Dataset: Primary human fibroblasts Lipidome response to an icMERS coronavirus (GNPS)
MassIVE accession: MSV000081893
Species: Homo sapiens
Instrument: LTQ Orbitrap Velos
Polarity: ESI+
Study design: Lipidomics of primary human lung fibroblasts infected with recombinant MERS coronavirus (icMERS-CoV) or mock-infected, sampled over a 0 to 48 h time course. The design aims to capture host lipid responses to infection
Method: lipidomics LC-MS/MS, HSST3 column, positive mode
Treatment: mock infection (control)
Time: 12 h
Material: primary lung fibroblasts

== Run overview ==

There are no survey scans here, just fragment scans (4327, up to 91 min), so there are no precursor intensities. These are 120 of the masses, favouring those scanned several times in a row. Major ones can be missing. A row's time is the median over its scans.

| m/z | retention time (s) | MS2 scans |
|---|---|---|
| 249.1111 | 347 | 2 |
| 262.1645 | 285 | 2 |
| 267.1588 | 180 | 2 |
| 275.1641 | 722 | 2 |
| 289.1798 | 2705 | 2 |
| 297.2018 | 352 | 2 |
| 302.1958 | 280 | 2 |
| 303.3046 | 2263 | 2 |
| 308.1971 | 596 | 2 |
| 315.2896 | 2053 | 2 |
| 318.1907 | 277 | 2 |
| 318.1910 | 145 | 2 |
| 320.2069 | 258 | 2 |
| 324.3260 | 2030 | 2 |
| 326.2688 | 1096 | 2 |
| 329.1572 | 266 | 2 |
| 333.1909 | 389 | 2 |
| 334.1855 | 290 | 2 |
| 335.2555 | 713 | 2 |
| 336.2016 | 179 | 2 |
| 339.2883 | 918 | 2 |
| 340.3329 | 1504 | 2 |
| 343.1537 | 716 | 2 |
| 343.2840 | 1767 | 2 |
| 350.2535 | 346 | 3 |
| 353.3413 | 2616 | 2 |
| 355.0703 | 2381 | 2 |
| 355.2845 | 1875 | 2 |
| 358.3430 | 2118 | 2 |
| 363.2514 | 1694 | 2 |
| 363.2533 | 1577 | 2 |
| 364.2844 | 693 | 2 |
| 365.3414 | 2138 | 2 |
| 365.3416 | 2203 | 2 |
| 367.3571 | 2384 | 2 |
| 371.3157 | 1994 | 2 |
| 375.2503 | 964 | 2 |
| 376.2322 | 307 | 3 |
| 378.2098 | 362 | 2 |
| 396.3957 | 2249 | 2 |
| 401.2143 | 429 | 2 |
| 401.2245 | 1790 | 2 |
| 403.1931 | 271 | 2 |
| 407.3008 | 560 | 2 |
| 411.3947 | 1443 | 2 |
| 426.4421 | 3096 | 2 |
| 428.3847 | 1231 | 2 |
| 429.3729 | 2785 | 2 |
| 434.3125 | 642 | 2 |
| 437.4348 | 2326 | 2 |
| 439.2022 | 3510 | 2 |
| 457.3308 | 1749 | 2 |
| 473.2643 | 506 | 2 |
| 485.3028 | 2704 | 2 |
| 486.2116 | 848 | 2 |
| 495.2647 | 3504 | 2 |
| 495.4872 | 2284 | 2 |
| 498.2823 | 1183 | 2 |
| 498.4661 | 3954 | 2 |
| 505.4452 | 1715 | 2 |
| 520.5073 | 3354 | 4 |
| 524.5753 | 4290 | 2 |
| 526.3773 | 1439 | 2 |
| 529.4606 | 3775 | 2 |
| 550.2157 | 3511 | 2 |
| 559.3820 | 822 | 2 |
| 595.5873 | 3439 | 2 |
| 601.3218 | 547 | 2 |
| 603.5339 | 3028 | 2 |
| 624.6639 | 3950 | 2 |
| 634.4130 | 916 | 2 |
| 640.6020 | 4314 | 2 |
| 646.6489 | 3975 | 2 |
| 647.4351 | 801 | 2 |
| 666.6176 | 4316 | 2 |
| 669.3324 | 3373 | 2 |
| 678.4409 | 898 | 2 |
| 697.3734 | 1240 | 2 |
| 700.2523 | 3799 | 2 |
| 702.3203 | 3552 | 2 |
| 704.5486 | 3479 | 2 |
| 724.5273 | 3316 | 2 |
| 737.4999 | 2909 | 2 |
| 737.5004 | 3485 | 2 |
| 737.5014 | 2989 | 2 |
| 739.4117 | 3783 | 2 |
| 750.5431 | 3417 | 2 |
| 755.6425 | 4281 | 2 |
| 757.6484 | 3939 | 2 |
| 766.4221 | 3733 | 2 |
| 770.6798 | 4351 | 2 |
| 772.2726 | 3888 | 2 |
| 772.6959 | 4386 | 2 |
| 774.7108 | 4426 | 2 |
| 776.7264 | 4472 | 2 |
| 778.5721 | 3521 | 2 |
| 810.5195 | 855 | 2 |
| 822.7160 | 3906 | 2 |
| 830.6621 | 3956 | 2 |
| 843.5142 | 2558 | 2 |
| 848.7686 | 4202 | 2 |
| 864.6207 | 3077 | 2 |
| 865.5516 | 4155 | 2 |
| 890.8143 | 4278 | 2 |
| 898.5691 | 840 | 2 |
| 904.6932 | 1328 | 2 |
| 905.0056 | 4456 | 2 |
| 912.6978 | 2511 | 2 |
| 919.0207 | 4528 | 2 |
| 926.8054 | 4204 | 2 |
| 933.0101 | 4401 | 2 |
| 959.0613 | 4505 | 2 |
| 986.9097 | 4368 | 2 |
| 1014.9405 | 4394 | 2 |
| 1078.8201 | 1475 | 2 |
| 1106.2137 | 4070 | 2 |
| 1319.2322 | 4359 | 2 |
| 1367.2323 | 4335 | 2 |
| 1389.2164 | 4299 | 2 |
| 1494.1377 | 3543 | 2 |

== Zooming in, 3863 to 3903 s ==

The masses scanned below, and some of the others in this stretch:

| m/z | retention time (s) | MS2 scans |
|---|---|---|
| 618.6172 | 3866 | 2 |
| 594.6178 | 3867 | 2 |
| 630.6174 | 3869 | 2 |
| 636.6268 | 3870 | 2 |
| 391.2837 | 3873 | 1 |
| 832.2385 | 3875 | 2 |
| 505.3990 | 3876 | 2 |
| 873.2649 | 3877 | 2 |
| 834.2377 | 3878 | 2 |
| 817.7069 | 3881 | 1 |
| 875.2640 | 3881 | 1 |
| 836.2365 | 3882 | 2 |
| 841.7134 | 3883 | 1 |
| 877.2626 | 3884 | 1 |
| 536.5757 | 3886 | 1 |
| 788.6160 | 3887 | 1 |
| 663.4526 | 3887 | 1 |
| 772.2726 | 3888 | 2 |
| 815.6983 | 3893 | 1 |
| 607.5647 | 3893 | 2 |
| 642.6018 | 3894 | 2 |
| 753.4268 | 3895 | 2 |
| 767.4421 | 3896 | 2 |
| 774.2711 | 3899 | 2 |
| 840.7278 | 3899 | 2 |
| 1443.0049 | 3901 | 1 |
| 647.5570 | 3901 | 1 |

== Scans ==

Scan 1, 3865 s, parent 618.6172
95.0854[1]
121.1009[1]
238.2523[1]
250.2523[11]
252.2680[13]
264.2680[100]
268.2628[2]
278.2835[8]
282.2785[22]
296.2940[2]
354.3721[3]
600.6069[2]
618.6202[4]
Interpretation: Lipid: Cer 18:1;O2/23:0 (C41H81NO3, [M+H-H2O]+).
Peak formulas, by exact mass:
m/z 618.6202 C41H80NO2+ (precursor)
m/z 282.2785 C18H36NO+
m/z 278.2835 C19H36N+
m/z 264.2680 C18H34N+
m/z 252.2680 C17H34N+
m/z 250.2523 C17H32N+

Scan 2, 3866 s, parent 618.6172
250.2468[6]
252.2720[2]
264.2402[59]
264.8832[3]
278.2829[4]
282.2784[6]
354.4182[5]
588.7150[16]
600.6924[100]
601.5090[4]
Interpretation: Tentative composition C41H80NO2+. Much of the strong signal is not assigned to this ion.

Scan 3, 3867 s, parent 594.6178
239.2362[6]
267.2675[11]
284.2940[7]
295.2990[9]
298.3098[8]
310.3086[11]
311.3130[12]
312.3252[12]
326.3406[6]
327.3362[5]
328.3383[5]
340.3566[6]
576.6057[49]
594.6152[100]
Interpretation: C39H80NO2+; most likely C39H79NO2 as [M+H]+. No structure assigned. Estimated probability 0.87.
Peak formulas, by exact mass:
m/z 594.6152 C39H80NO2+ (precursor)
m/z 576.6057 C39H78NO+ (loss of H2O)
m/z 340.3566 C22H46NO+
m/z 326.3406 C21H44NO+
m/z 312.3252 C20H42NO+
m/z 310.3086 C20H40NO+
m/z 298.3098 C19H40NO+
m/z 295.2990 C20H39O+
m/z 284.2940 C18H38NO+
m/z 267.2675 C18H35O+
m/z 239.2362 C16H31O+

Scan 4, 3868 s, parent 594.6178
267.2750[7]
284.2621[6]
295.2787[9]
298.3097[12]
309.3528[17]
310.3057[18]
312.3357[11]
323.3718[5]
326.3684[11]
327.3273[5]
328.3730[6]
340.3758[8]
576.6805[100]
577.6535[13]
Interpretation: The ion is C39H80NO2+. This scan alone may not settle the call.

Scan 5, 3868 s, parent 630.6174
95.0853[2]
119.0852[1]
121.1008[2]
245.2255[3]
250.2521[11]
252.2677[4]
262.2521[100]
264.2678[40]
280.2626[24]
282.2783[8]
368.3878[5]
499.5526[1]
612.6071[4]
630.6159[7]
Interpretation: Fragments are those of a ceramide. Mass fits Cer 42:2;O2, C42H81NO3, as [M+H-H2O]+.
Peak formulas, by exact mass:
m/z 630.6159 C42H80NO2+ (precursor)
m/z 612.6071 C42H78NO+ (loss of H2O)
m/z 368.3878 C24H50NO+
m/z 282.2783 C18H36NO+
m/z 280.2626 C18H34NO+
m/z 264.2678 C18H34N+
m/z 262.2521 C18H32N+
m/z 252.2677 C17H34N+
m/z 250.2521 C17H32N+

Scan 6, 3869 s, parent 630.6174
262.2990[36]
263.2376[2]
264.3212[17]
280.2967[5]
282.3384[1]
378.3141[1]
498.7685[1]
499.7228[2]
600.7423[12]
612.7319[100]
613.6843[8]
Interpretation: Tentative composition C42H80NO2+. Another ion of the same compound would help confirm this. Much of the strong signal is not assigned to this ion.

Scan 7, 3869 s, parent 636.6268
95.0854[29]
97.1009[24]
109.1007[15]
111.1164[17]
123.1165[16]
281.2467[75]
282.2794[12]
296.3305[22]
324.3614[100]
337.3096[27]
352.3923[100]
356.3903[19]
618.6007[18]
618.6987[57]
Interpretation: Probably Cer 41:1;O2, C41H81NO3, as [M+H]+. Estimated probability 0.82.
Peak formulas, by exact mass:
m/z 356.3903 C23H50NO+
m/z 352.3923 C24H50N+
m/z 337.3096 C22H41O2+
m/z 324.3614 C22H46N+
m/z 296.3305 C20H42N+
m/z 282.2794 C18H36NO+
m/z 281.2467 C18H33O2+
m/z 123.1165 C9H15+
m/z 111.1164 C8H15+
m/z 109.1007 C8H13+
m/z 97.1009 C7H13+
m/z 95.0854 C7H11+

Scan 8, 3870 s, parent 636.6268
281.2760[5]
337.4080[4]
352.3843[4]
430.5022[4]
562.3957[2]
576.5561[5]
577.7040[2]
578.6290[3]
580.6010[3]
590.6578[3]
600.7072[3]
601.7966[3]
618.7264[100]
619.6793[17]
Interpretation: Tentative composition C41H82NO3+. This scan alone may not settle the call.

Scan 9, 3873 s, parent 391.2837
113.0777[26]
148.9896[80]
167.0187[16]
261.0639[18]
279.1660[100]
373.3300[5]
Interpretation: Tentative composition C24H39O4+. This scan alone may not settle the call. Much of the strong signal is not assigned to this ion.

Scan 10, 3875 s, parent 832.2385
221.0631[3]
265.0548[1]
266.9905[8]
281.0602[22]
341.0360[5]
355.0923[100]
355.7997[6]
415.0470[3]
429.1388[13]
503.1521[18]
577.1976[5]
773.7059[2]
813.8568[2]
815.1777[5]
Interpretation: Likely siloxane background ion. This scan alone may not settle the call. Estimated probability 0.93.

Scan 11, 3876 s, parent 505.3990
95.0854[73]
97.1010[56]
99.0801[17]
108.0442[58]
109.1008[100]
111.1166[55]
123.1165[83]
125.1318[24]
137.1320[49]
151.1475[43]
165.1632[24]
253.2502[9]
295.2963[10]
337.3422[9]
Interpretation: Ranked ion formulas (unconfirmed): C30H53N2O4+ 0.66. If right, neutral C30H52N2O4, [M+H]+. Under C30H53N2O4+: fragment formulas: 165.1632 C12H21+, 151.1475 C11H19+, 137.1320 C10H17+, 125.1318 C9H17+, 123.1165 C9H15+, 111.1166 C8H15+, 109.1008 C8H13+, 108.0442 C6H6NO+, 99.0801 C6H11O+, 97.1010 C7H13+, 95.0854 C7H11+. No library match.

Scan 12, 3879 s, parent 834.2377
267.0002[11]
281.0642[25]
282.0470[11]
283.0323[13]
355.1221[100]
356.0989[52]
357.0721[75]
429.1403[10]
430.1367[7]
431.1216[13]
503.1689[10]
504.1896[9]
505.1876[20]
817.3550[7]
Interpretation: Tentative composition C38H44NO20+. This scan alone may not settle the call. Estimated probability 0.56.
Peak formulas, by exact mass:
m/z 504.1896 C18H34NO15+
m/z 503.1689 C29H27O8+
m/z 431.1216 C21H21NO9+•
m/z 356.0989 C15H18NO9+
m/z 355.1221 C13H23O11+
m/z 283.0323 C11H9NO8+•
m/z 281.0642 C13H13O7+

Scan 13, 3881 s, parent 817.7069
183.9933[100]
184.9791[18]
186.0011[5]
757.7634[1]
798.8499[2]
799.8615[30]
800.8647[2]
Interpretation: Tentative composition C47H96N2O6P+. What was isolated is the M+2 isotope of that ion.

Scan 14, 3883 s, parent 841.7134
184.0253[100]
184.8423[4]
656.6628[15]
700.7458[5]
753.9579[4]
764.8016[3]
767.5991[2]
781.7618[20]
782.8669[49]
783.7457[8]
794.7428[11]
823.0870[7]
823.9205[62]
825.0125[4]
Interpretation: Tentative composition C49H98N2O6P+. This scan alone may not settle the call.

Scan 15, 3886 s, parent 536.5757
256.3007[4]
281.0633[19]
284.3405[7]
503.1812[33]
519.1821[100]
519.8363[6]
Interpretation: Tentative composition C36H74NO+.

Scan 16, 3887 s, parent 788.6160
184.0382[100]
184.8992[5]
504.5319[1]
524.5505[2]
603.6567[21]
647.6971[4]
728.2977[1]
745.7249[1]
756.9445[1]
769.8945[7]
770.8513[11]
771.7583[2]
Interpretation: Tentatively the lipid PC 36:1 (C44H86NO8P, [M+H]+). This scan alone may not settle the call. Estimated probability 0.64.
Peak formulas, by exact mass:
m/z 184.0382 C11H6NO2+

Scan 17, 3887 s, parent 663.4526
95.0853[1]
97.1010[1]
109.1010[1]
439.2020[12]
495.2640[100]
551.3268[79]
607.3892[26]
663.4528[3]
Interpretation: [M+H]+ of C42H63O4P; probably Tris(2,4-di-tert-butylphenyl)phosphate, CC(C)(C)c1ccc(OP(=O)(Oc2ccc(C(C)(C)C)cc2C(C)(C)C)Oc2ccc(C(C)(C)C)cc2C(C)(C)C)c(C(C)(C)C)c1 or a near isomer. Estimated probability 0.75.
Chance of each structure for C42H63O4P [M+H]+:
Tris(2,4-di-tert-butylphenyl)phosphate, CC(C)(C)c1ccc(OP(=O)(Oc2ccc(C(C)(C)C)cc2C(C)(C)C)Oc2ccc(C(C)(C)C)cc2C(C)(C)C)c(C(C)(C)C)c1 (0.40)
tris(3,5-ditert-butylphenyl) phosphate, CC(C)(C)c1cc(OP(=O)(Oc2cc(C(C)(C)C)cc(C(C)(C)C)c2)Oc2cc(C(C)(C)C)cc(C(C)(C)C)c2)cc(C(C)(C)C)c1 (0.04)
not listed (0.56)
Peak formulas, by exact mass:
m/z 663.4528 C42H64O4P+ (precursor)
m/z 607.3892 C38H56O4P+ (loss of C4H8)
m/z 551.3268 C34H48O4P+
m/z 495.2640 C30H40O4P+
m/z 439.2020 C26H32O4P+

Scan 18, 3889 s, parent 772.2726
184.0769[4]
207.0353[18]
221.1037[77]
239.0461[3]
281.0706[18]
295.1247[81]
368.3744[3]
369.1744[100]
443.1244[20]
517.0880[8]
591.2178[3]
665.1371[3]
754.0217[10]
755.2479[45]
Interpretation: Likely siloxane background ion. This scan alone may not settle the call. Estimated probability 0.93.

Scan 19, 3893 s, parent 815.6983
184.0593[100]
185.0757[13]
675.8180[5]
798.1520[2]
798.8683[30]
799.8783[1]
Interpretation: Tentative composition C47H96N2O6P+.

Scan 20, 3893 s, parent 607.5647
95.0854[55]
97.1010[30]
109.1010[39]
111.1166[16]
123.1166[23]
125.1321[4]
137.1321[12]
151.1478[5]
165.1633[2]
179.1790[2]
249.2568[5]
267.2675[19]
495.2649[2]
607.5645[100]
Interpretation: The ion is C39H75O4+. Estimated probability 1.00.
Peak formulas, by exact mass:
m/z 607.5645 C39H75O4+ (precursor)
m/z 267.2675 C18H35O+
m/z 249.2568 C18H33+
m/z 165.1633 C12H21+
m/z 151.1478 C11H19+
m/z 137.1321 C10H17+
m/z 125.1321 C9H17+
m/z 123.1166 C9H15+
m/z 111.1166 C8H15+
m/z 109.1010 C8H13+
m/z 97.1010 C7H13+
m/z 95.0854 C7H11+

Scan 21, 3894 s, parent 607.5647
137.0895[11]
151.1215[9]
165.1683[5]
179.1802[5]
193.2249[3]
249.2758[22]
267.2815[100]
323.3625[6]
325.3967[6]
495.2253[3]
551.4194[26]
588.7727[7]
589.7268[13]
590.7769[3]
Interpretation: The ion is C39H75O4+. This scan alone may not settle the call.

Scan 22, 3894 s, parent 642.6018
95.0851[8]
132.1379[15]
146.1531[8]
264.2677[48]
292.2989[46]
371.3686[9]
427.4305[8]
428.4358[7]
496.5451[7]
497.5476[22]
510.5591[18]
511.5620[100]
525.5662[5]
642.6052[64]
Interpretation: Tentative composition C39H80NO5+. Estimated probability 0.73.
Peak formulas, by exact mass:
m/z 642.6052 C39H80NO5+ (precursor)
m/z 510.5591 C34H72NO+
m/z 496.5451 C33H70NO+
m/z 292.2989 C20H38N+
m/z 264.2677 C18H34N+
m/z 146.1531 C8H20NO+
m/z 132.1379 C7H18NO+
m/z 95.0851 C7H11+

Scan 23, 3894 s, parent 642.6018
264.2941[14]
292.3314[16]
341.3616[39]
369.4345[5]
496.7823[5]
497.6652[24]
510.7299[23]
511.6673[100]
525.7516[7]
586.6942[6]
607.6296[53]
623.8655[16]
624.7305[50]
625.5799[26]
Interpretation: Tentative composition C39H80NO5+. Much of the strong signal is not assigned to this ion.

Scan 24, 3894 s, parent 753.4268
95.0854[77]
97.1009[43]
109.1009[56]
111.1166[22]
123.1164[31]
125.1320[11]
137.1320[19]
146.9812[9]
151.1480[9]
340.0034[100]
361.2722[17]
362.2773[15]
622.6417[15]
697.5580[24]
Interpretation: By mass alone: 151.1480 C11H19+, 137.1320 C10H17+, 125.1320 C9H17+, 123.1164 C9H15+, 111.1166 C8H15+, 109.1009 C8H13+, 97.1009 C7H13+, 95.0854 C7H11+. No confident formula. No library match.

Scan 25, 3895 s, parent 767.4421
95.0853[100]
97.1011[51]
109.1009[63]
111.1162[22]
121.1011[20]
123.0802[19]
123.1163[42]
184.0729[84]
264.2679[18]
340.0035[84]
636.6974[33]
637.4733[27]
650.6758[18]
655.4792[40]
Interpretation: By mass alone: 123.1163 C9H15+, 121.1011 C9H13+, 111.1162 C8H15+, 109.1009 C8H13+, 97.1011 C7H13+, 95.0853 C7H11+. No confident formula. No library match.

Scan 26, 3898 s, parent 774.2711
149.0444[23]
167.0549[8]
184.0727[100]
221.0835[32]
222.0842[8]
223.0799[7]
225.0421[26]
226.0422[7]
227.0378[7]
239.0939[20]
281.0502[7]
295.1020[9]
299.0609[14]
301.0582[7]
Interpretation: Likely siloxane background ion. Estimated probability 0.95.

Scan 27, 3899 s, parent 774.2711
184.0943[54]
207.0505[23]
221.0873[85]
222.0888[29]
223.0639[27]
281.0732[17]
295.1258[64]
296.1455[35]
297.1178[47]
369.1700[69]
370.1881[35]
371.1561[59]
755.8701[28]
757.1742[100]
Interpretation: Likely siloxane background ion. This scan alone may not settle the call. Estimated probability 0.93.

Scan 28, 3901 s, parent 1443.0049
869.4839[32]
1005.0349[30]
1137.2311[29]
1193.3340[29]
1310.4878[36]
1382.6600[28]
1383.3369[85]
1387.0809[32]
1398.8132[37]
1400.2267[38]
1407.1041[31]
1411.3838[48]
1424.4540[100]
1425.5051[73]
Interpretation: Tentative composition C79H146NO17P2+. Much of the strong signal is not assigned to this ion.

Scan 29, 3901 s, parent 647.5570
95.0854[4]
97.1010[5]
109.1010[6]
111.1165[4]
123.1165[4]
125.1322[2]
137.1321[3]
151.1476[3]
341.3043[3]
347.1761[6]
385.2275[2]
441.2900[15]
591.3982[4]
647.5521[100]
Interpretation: Tentative composition C39H76NaO5+. Another ion of the same compound would help confirm this. Estimated probability 0.64.
Peak formulas, by exact mass:
m/z 647.5521 C39H76NaO5+ (precursor)
m/z 341.3043 C21H41O3+
m/z 151.1476 C11H19+
m/z 137.1321 C10H17+
m/z 125.1322 C9H17+
m/z 123.1165 C9H15+
m/z 111.1165 C8H15+
m/z 109.1010 C8H13+
m/z 97.1010 C7H13+
m/z 95.0854 C7H11+

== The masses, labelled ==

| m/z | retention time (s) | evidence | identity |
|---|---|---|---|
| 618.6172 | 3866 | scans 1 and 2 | Cer 18:1;O2/23:0, C41H81NO3 [M+H-H2O]+ |
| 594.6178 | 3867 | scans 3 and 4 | probably C39H79NO2 [M+H]+ |
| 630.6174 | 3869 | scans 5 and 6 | Cer 42:2;O2, C42H81NO3 [M+H-H2O]+ |
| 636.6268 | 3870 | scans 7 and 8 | likely Cer 41:1;O2, C41H81NO3 [M+H]+ |
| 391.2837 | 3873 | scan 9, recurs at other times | tentatively C24H39O4+ (the spectrum may be mixed) (perhaps background, or a peak's tail) |
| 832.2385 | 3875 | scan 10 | probably a siloxane background ion |
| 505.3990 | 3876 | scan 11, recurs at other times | unknown (perhaps background, or a peak's tail) |
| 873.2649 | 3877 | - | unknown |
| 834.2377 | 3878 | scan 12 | tentatively C38H44NO20+ |
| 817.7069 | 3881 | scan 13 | perhaps an isotope peak of C47H96N2O6P+ |
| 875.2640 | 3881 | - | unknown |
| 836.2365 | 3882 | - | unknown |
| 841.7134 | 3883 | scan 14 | tentatively C49H98N2O6P+ |
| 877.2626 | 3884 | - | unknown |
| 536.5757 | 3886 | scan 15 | tentatively C36H74NO+ |
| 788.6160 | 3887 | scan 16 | tentatively PC 36:1, C44H86NO8P [M+H]+ |
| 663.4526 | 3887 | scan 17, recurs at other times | likely Tris(2,4-di-tert-butylphenyl)phosphate or an isomer, C42H63O4P [M+H]+, usually a lab contaminant (perhaps background, or a peak's tail) |
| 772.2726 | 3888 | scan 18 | probably a siloxane background ion |
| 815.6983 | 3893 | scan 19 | tentatively C47H96N2O6P+ |
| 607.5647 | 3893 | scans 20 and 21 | C39H75O4+ |
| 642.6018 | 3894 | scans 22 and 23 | tentatively C39H80NO5+ |
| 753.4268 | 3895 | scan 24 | unknown |
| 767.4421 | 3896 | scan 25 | unknown |
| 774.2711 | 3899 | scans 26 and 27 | probably a siloxane background ion |
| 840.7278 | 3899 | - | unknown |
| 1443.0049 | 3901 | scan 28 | tentatively C79H146NO17P2+ (the spectrum may be mixed) |
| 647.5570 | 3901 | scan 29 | tentatively C39H76NaO5+ |